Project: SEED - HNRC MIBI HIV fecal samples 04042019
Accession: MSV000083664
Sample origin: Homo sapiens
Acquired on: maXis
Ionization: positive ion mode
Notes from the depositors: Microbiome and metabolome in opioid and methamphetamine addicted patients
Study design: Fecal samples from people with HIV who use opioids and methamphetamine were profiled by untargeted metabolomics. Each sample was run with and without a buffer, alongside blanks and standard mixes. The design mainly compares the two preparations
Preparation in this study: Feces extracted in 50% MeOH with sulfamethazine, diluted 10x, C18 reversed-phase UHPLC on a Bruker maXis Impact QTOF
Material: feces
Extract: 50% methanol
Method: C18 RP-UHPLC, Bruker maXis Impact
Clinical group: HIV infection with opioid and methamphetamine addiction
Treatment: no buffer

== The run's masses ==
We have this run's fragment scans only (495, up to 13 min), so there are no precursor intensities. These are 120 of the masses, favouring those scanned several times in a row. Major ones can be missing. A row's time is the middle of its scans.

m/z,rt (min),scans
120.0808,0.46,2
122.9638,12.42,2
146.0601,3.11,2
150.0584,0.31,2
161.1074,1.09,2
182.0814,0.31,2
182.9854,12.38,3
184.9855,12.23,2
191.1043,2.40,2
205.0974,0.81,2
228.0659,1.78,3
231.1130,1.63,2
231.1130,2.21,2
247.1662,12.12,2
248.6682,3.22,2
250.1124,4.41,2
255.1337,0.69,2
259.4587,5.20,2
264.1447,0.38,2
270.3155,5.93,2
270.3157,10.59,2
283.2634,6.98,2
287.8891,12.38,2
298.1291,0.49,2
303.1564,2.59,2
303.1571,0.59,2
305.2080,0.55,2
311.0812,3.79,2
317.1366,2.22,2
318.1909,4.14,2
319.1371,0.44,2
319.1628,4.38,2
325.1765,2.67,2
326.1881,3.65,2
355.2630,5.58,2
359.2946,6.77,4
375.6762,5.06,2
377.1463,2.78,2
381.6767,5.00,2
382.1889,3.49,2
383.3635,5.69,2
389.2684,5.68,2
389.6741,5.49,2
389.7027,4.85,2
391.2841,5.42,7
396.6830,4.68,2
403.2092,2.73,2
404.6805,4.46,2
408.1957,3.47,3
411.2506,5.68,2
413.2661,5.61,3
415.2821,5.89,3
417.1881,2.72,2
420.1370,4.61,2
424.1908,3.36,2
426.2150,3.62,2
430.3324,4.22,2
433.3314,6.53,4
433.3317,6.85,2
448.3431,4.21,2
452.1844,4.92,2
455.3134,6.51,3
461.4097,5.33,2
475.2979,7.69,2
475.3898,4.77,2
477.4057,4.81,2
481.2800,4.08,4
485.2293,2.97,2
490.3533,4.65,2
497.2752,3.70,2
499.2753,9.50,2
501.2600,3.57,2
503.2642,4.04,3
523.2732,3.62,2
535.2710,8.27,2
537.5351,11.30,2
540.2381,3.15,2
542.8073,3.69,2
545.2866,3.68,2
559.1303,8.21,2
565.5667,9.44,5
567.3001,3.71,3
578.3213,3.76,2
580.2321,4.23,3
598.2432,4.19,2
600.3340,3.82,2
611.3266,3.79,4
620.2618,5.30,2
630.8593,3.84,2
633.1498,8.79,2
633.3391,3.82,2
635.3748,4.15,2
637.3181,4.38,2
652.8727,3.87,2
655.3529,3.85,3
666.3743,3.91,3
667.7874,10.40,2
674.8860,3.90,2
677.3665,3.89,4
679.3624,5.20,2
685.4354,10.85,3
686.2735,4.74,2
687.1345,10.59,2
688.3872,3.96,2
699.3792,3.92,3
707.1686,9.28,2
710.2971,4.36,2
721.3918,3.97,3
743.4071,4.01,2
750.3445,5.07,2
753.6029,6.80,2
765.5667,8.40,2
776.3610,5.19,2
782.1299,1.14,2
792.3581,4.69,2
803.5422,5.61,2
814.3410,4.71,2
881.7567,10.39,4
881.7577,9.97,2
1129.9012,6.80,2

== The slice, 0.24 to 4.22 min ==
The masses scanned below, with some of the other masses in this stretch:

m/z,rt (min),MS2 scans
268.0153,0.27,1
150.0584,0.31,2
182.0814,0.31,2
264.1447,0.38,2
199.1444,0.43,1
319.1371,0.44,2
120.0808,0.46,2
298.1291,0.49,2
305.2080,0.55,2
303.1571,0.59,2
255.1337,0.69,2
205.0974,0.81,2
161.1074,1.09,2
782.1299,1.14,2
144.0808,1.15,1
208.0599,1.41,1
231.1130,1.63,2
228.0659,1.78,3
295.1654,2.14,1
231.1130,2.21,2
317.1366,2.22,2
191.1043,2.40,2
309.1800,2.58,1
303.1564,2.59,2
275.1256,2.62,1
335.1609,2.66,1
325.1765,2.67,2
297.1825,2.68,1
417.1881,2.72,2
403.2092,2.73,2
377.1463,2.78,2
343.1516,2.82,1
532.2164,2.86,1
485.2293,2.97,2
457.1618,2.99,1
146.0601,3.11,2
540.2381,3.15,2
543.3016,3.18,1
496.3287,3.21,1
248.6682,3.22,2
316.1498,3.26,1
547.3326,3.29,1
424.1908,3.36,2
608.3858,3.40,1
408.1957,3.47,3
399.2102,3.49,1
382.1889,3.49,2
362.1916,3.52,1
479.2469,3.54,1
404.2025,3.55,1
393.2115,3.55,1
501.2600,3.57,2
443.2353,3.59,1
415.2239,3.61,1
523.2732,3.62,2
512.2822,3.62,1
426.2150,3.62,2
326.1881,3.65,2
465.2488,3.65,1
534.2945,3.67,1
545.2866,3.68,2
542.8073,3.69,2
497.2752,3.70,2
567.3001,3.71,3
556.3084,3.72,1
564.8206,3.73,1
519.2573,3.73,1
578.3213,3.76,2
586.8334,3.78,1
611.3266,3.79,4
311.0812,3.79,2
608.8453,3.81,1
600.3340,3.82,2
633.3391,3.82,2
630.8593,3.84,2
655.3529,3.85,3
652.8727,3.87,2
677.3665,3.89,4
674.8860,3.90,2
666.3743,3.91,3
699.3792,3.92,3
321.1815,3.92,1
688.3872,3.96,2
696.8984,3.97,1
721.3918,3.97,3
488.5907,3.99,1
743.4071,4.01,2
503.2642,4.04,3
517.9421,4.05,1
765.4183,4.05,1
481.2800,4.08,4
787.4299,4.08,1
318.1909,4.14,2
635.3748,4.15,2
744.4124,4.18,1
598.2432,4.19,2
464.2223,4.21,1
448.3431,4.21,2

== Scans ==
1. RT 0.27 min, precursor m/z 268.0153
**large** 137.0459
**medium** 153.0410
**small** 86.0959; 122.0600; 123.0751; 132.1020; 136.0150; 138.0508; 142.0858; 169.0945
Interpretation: No formula scored well. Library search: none.

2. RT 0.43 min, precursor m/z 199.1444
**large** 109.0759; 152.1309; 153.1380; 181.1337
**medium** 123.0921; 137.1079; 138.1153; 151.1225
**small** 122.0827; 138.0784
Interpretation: Composition C10H19N2O2+; not identified further. Estimated probability 0.96.
Peak assignments: 181.1337 = C10H17N2O+ loss of H2O; 153.1380 = C9H17N2+ loss of CH2O2; 151.1225 = C9H15N2+ loss of CH4O2; 138.0784 = C7H10N2O+•; 137.1079 = C8H13N2+ loss of C2H6O2; 123.0921 = C7H11N2+ loss of C3H8O2; 109.0759 = C6H9N2+ loss of C4H10O2

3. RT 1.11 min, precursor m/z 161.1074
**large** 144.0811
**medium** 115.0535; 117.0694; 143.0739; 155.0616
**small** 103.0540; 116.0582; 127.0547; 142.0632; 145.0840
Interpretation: Likely Tryptamine, NCCc1c[nH]c2ccccc12 (C10H12N2, [M+H]+). Estimated probability 0.83. Class: Indoles and derivatives.
Peak assignments: 144.0811 = C10H10N+ loss of NH3; 143.0739 = C10H9N+•; 117.0694 = C9H9+ loss of CH4N2; 115.0535 = C9H7+ loss of CH6N2; 103.0540 = C8H7+ loss of C2H6N2
Possible structures for C10H12N2 [M+H]+ (probability): Tryptamine, NCCc1c[nH]c2ccccc12 (83%); not listed (17%)

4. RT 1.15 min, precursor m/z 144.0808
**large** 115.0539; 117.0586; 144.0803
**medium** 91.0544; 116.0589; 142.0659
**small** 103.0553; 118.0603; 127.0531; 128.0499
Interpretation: Comes out with scan 3, and together they fit one molecule, C10H12N2, as [M+H]+ there and [M+H-NH3]+ here. That would make the ion C10H10N+.

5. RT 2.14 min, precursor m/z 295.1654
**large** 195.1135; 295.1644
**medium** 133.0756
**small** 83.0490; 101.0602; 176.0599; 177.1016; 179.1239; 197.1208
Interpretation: Composition C15H23N2O4+; not identified further. Estimated probability 1.00.
Peak assignments: 295.1644 = precursor; 195.1135 = C10H15N2O2+; 177.1016 = C10H13N2O+; 133.0756 = C8H9N2+; 101.0602 = C5H9O2+; 83.0490 = C5H7O+

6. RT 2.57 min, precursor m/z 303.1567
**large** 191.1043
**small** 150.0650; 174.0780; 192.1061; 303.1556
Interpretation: C14H19N6O2+; most likely C14H18N6O2 as [M+H]+. No structure assigned. Estimated probability 0.99.
Peak assignments: 303.1556 = precursor; 191.1043 = C8H11N6+; 174.0780 = C8H8N5+

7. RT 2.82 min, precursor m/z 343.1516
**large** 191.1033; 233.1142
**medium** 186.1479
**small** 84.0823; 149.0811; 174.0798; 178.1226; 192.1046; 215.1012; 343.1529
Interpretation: C16H19N6O3+; most likely C16H18N6O3 as [M+H]+. No structure assigned. Estimated probability 0.80.
Peak assignments: 343.1529 = precursor; 233.1142 = C10H13N6O+; 191.1033 = C8H11N6+; 178.1226 = C11H16NO+
Possible structures for C16H18N6O3 [M+H]+ (probability): CC(=O)Nc1nc(NC2CC2)c2ncn(C3C=CC(C(=O)O)C3)c2n1 (in silico) (18%); not listed (82%)

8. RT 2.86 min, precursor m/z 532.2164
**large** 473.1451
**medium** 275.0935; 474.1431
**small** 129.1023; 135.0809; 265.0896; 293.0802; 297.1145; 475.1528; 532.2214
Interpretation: Fragments with one fitting formula: 135.0809 C9H11O+, 129.1023 C6H13N2O+. No formula scored well. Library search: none.

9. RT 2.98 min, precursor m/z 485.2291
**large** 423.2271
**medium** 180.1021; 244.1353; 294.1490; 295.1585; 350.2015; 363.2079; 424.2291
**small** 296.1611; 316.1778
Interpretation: Ranked ion formulas (unconfirmed): C27H37N2O2S2+, score 0.39. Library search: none.

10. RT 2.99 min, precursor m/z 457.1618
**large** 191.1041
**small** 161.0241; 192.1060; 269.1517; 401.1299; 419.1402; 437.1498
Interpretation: No formula scored well. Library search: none.

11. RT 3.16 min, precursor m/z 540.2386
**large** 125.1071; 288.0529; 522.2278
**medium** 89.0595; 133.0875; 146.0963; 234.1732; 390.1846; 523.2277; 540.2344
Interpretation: Precursor loses H2O to 522.2278. Fragments with one fitting formula: 146.0963 C10H12N+, 125.1071 C7H13N2+, 89.0595 C4H9O2+. No formula scored well. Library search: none.

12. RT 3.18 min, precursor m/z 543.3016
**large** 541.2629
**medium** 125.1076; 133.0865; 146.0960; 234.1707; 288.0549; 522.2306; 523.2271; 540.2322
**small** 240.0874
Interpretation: Fragments with one fitting formula: 146.0960 C10H12N+, 133.0865 C6H13O3+, 125.1076 C7H13N2+. No formula scored well. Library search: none.

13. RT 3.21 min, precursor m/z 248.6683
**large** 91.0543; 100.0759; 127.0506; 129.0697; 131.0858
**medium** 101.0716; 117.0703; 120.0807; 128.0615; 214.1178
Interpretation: No formula scored well. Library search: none.

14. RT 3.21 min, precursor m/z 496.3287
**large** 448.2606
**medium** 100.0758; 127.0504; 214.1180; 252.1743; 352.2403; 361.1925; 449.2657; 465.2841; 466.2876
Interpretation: Tentative composition C28H42N5O3+. Estimated probability 0.89.
Peak assignments: 465.2841 = C27H37N4O3+ loss of CH5N; 352.2403 = C24H32O2+•; 252.1743 = C18H22N+; 214.1180 = C9H16N3O3+; 127.0504 = C5H7N2O2+; 100.0758 = C5H10NO+

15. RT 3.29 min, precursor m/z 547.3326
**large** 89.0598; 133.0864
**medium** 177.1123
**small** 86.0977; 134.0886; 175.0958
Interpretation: Likely dodecaethylene glycol, OCCOCCOCCOCCOCCOCCOCCOCCOCCOCCOCCOCCO (C24H50O13, [M+H]+). Estimated probability 0.81.
Peak assignments: 177.1123 = C8H17O4+ (*CCOCCOCCOCCO); 175.0958 = C8H15O4+; 133.0864 = C6H13O3+ (*CCOCCOCCO); 89.0598 = C4H9O2+ (*CCOCCO)
Possible structures for C24H50O13 [M+H]+ (probability): dodecaethylene glycol, OCCOCCOCCOCCOCCOCCOCCOCCOCCOCCOCCOCCO (81%); not listed (19%)

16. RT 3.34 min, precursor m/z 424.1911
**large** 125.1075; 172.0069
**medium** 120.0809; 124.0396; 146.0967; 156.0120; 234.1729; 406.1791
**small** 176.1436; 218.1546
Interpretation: C20H30N3O5S+; most likely C20H29N3O5S as [M+H]+. No structure assigned. Estimated probability 0.72.
Peak assignments: 406.1791 = C20H28N3O4S+ loss of H2O; 234.1729 = C14H22N2O+•; 218.1546 = C14H20NO+; 176.1436 = C12H18N+; 172.0069 = C6H6NO3S+; 156.0120 = C6H6NO2S+; 146.0967 = C10H12N+; 125.1075 = C7H13N2+; 124.0396 = C6H6NO2+; 120.0809 = C8H10N+

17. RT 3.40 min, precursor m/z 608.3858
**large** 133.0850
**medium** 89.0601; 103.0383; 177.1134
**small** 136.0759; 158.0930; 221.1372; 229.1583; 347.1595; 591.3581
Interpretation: Likely HO-PEG13-OH, OCCOCCOCCOCCOCCOCCOCCOCCOCCOCCOCCOCCOCCO (C26H54O14, [M+NH4]+). Estimated probability 0.80. Class: Organooxygen compounds. A better scan would help confirm this.
Peak assignments: 591.3581 = C26H55O14+ loss of NH3; 229.1583 = C16H21O+; 221.1372 = C10H21O5+ (*CCOCCOCCOCCOCCO); 133.0850 = C6H13O3+ (*CCOCCOCCO); 103.0383 = C4H7O3+; 89.0601 = C4H9O2+ (*CCOCCO)
Possible structures for C26H54O14 [M+NH4]+ (probability): HO-PEG13-OH, OCCOCCOCCOCCOCCOCCOCCOCCOCCOCCOCCOCCOCCO (80%); not listed (20%)

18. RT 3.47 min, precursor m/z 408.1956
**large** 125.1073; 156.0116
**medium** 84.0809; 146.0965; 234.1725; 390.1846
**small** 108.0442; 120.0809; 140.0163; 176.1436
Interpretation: Tentatively CC(C)(O)CN(CC(O)C(N)Cc1ccccc1)S(=O)(=O)c1ccc(N)cc1 (C20H29N3O4S, [M+H]+). Estimated probability 0.54. Class: Benzene and substituted derivatives.
Peak assignments: 390.1846 = C20H28N3O3S+ loss of H2O; 234.1725 = C14H22N2O+•; 176.1436 = C12H18N+; 156.0116 = C6H6NO2S+; 146.0965 = C10H12N+; 140.0163 = C6H6NOS+; 125.1073 = C7H13N2+; 120.0809 = C8H10N+; 108.0442 = C6H6NO+; 84.0809 = C5H10N+
Possible structures for C20H29N3O4S [M+H]+ (probability): CC(C)(O)CN(CC(O)C(N)Cc1ccccc1)S(=O)(=O)c1ccc(N)cc1 (54%); not listed (46%)

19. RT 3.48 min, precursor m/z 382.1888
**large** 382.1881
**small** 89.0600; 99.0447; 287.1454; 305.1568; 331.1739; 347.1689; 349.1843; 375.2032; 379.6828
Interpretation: Fragments with one fitting formula: 99.0447 C5H7O2+, 89.0600 C4H9O2+. No formula scored well. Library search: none.

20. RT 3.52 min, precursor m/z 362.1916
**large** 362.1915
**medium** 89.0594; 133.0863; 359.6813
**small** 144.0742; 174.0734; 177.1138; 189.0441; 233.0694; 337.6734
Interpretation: Fragments with one fitting formula: 133.0863 C6H13O3+, 89.0594 C4H9O2+. No formula scored well. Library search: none.

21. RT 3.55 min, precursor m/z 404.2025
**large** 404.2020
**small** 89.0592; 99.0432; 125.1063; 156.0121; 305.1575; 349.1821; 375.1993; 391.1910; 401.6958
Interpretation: Fragments with one fitting formula: 89.0592 C4H9O2+. No formula scored well. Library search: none.

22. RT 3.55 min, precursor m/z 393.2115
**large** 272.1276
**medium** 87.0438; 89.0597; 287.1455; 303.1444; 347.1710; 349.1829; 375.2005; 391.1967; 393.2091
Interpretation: Precursor loses H2O to 375.2005, C2H6O to 347.1710. Fragments with one fitting formula: 89.0597 C4H9O2+, 87.0438 C4H7O2+. No formula scored well. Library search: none.

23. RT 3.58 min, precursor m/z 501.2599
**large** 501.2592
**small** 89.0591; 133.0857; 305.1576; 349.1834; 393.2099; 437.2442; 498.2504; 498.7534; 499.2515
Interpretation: Precursor loses CH2O2 + H2O to 437.2442. Fragments with one fitting formula: 89.0591 C4H9O2+. No formula scored well. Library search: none.

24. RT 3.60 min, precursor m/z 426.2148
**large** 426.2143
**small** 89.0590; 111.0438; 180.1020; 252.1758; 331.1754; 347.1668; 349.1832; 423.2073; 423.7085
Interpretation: Tentative composition C22H28N5O4+. A better scan would help confirm this. Estimated probability 0.78.
Peak assignments: 426.2143 = precursor; 331.1754 = C17H23N4O3+ loss of C5H5NO; 252.1758 = C18H22N+; 180.1020 = C10H14NO2+; 111.0438 = C6H7O2+

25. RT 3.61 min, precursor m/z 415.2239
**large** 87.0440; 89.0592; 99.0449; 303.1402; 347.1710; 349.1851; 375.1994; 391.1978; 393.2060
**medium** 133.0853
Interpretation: Tentative composition C23H31N2O5+. A better scan would help confirm this.

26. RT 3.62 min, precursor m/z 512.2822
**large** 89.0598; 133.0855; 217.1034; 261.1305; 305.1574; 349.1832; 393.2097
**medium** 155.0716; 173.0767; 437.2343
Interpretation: Fragments with one fitting formula: 89.0598 C4H9O2+. No formula scored well. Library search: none.

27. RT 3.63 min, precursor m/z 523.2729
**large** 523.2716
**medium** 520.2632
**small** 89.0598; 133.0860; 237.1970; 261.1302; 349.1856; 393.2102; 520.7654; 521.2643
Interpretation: Fragments with one fitting formula: 133.0860 C6H13O3+, 89.0598 C4H9O2+. No formula scored well. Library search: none.

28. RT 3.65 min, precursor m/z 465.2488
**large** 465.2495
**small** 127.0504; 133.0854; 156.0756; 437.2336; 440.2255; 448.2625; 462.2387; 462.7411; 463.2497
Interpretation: Fragments with one fitting formula: 127.0504 C5H7N2O2+. No formula scored well. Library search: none.

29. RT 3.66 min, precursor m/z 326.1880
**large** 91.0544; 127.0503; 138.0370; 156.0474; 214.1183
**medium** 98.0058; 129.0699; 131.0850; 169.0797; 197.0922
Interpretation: Fragments with one fitting formula: 131.0850 C10H11+, 129.0699 C10H9+, 127.0503 C5H7N2O2+, 91.0544 C7H7+. No formula scored well. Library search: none.

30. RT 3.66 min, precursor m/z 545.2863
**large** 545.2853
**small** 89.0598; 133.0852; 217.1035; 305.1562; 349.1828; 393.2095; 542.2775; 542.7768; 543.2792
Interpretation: Fragments with one fitting formula: 89.0598 C4H9O2+. No formula scored well. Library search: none.

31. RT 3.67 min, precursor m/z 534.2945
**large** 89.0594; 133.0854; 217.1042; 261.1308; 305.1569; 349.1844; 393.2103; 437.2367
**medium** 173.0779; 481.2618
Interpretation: Fragments with one fitting formula: 89.0594 C4H9O2+. No formula scored well. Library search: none.

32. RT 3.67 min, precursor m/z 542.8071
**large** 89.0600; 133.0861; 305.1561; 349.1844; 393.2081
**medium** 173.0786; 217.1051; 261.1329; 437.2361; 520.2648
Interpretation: Fragments with one fitting formula: 133.0861 C6H13O3+, 89.0600 C4H9O2+. No formula scored well. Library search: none.

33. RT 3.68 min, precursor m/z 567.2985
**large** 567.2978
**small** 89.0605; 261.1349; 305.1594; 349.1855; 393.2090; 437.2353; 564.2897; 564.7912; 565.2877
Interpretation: Fragments with one fitting formula: 89.0605 C4H9O2+. No formula scored well. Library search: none.

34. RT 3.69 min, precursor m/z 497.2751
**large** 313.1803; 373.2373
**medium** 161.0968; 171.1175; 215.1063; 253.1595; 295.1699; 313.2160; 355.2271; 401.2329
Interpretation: Tentative composition C26H41O9+. A better scan would help confirm this. Estimated probability 0.81.
Peak assignments: 401.2329 = C24H33O5+; 373.2373 = C23H33O4+; 355.2271 = C23H31O3+; 313.2160 = C21H29O2+; 253.1595 = C18H21O+; 215.1063 = C14H15O2+; 171.1175 = C13H15+; 161.0968 = C11H13O+

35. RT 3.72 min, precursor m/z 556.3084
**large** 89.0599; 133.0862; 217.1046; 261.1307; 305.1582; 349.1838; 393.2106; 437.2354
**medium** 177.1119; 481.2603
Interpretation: Fragments with one fitting formula: 133.0862 C6H13O3+, 89.0599 C4H9O2+. No formula scored well. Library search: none.

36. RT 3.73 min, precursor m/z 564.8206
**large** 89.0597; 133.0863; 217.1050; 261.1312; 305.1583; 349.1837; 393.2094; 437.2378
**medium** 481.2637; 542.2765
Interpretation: Fragments with one fitting formula: 133.0863 C6H13O3+, 89.0597 C4H9O2+. No formula scored well. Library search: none.

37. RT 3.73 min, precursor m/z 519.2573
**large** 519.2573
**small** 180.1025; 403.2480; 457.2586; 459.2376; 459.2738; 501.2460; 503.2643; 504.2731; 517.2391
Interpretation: Precursor loses H2O to 501.2460, C2H4O2 to 459.2376. No formula scored well. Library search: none.

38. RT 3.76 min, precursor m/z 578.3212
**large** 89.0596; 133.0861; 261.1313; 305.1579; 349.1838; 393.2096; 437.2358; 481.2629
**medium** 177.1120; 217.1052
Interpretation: Fragments with one fitting formula: 133.0861 C6H13O3+, 89.0596 C4H9O2+. No formula scored well. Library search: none.

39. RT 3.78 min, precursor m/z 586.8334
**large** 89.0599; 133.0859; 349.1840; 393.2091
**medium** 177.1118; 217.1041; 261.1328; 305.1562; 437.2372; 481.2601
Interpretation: Fragments with one fitting formula: 133.0859 C6H13O3+, 89.0599 C4H9O2+. No formula scored well. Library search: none.

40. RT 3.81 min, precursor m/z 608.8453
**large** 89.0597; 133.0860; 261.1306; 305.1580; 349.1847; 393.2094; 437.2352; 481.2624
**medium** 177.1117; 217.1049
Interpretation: Fragments with one fitting formula: 133.0860 C6H13O3+, 89.0597 C4H9O2+. No formula scored well. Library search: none.

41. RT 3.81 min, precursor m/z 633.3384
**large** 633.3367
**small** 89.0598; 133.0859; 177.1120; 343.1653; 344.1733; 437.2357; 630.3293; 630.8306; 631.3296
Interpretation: Fragments with one fitting formula: 133.0859 C6H13O3+, 89.0598 C4H9O2+. No formula scored well. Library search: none.

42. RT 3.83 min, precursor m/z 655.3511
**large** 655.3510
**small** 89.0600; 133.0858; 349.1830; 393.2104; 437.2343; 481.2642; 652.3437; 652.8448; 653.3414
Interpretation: Tentative composition C30H55O15+. A better scan would help confirm this.

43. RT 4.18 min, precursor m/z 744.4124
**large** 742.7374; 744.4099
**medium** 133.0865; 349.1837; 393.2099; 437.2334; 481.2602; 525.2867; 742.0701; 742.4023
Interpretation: Fragments with one fitting formula: 133.0865 C6H13O3+. No formula scored well. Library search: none.

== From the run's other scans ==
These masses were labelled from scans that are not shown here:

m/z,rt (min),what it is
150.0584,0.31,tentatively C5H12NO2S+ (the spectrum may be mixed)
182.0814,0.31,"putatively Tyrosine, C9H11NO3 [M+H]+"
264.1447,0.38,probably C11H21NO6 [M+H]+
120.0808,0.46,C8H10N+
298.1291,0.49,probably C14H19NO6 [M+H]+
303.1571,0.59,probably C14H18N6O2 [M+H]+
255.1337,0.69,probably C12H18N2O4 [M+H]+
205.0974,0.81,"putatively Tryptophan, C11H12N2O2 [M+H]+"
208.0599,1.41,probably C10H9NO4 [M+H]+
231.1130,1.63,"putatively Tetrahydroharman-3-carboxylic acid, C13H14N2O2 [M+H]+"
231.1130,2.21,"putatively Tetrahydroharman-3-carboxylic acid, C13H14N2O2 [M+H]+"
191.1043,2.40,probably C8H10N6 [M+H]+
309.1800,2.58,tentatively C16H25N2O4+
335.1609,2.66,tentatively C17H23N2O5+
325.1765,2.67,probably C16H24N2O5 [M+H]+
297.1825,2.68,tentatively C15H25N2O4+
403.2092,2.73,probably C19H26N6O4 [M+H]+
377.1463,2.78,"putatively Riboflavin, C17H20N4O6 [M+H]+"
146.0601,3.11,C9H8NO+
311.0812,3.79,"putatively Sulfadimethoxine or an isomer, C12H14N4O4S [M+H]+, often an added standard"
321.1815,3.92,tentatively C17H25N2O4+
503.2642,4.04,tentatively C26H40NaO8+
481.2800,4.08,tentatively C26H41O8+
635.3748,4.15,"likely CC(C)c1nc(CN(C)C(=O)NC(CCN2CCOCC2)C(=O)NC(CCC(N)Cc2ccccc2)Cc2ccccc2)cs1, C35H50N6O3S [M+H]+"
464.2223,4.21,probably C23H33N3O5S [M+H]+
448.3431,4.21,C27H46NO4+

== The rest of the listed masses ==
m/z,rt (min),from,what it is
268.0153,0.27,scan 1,no label
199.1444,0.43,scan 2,C10H19N2O2+
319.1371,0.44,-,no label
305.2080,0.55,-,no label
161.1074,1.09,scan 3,"likely Tryptamine, C10H12N2 [M+H]+"
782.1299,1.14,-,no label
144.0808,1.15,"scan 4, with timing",probably [M+H-NH3]+ of the molecule that gives 161.1074 (likely Tryptamine)
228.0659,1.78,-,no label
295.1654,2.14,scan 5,C15H23N2O4+
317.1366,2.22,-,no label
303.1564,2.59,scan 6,probably C14H18N6O2 [M+H]+
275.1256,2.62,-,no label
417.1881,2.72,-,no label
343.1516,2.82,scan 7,probably C16H18N6O3 [M+H]+
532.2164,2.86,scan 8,no label
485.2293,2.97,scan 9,no label
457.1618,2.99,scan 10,no label
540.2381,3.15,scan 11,no label
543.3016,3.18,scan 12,no label
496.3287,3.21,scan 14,tentatively C28H42N5O3+
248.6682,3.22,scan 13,no label
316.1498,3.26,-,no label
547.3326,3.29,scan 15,"likely dodecaethylene glycol, C24H50O13 [M+H]+, usually a lab contaminant"
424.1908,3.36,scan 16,probably C20H29N3O5S [M+H]+
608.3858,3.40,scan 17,"likely HO-PEG13-OH, C26H54O14 [M+NH4]+, usually a lab contaminant"
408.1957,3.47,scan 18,"tentatively CC(C)(O)CN(CC(O)C(N)Cc1ccccc1)S(=O)(=O)c1ccc(N)cc1, C20H29N3O4S [M+H]+"
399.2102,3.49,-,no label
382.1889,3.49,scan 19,no label
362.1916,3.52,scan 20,no label
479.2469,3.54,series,"probably a PEG-type polymer or detergent, one of a series 44.026 Da apart in neutral mass"
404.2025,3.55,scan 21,no label
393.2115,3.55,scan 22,no label
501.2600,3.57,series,"probably a PEG-type polymer or detergent, one of a series 44.026 Da apart in neutral mass"
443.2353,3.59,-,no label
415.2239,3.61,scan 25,tentatively C23H31N2O5+
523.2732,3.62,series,"probably a PEG-type polymer or detergent, one of a series 44.026 Da apart in neutral mass"
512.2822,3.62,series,"probably a PEG-type polymer or detergent, one of a series 44.026 Da apart in neutral mass"
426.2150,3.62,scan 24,tentatively C22H28N5O4+
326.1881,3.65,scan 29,no label
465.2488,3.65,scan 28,no label
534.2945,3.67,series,"probably a PEG-type polymer or detergent, one of a series 44.026 Da apart in neutral mass"
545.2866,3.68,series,"probably a PEG-type polymer or detergent, one of a series 44.026 Da apart in neutral mass"
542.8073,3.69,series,"probably a PEG-type polymer or detergent, one of a series 44.026 Da apart in neutral mass"
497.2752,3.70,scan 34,tentatively C26H41O9+
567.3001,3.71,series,"probably a PEG-type polymer or detergent, one of a series 44.026 Da apart in neutral mass"
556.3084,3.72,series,"probably a PEG-type polymer or detergent, one of a series 44.026 Da apart in neutral mass"
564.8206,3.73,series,"probably a PEG-type polymer or detergent, one of a series 44.026 Da apart in neutral mass"
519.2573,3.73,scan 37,no label
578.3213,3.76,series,"probably a PEG-type polymer or detergent, one of a series 44.026 Da apart in neutral mass"
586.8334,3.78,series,"probably a PEG-type polymer or detergent, one of a series 44.026 Da apart in neutral mass"
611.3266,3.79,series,"probably a PEG-type polymer or detergent, one of a series 44.026 Da apart in neutral mass"
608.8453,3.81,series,"probably a PEG-type polymer or detergent, one of a series 44.026 Da apart in neutral mass"
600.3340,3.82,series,"probably a PEG-type polymer or detergent, one of a series 44.026 Da apart in neutral mass"
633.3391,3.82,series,"probably a PEG-type polymer or detergent, one of a series 44.026 Da apart in neutral mass"
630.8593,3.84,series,"probably a PEG-type polymer or detergent, one of a series 44.026 Da apart in neutral mass"
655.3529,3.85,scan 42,"tentatively C30H55O15+, in a PEG-type series, so probably a contaminant"
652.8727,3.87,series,"probably a PEG-type polymer or detergent, one of a series 44.026 Da apart in neutral mass"
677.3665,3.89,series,"probably a PEG-type polymer or detergent, one of a series 44.026 Da apart in neutral mass"
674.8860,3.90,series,"probably a PEG-type polymer or detergent, one of a series 44.026 Da apart in neutral mass"
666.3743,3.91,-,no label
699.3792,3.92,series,"probably a PEG-type polymer or detergent, one of a series 44.026 Da apart in neutral mass"
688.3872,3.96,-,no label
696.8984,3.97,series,"probably a PEG-type polymer or detergent, one of a series 44.026 Da apart in neutral mass"
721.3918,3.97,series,"probably a PEG-type polymer or detergent, one of a series 44.026 Da apart in neutral mass"
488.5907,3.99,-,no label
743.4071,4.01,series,"probably a PEG-type polymer or detergent, one of a series 44.026 Da apart in neutral mass"
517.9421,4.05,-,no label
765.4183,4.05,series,"probably a PEG-type polymer or detergent, one of a series 44.026 Da apart in neutral mass"
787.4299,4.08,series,"probably a PEG-type polymer or detergent, one of a series 44.026 Da apart in neutral mass"
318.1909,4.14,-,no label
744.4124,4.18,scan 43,no label
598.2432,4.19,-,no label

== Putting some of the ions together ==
- At 1.09 min, 2 masses probably come from one molecule, likely Tryptamine (C10H12N2): 161.1074 [M+H]+ and 144.0808 [M+H-NH3]+.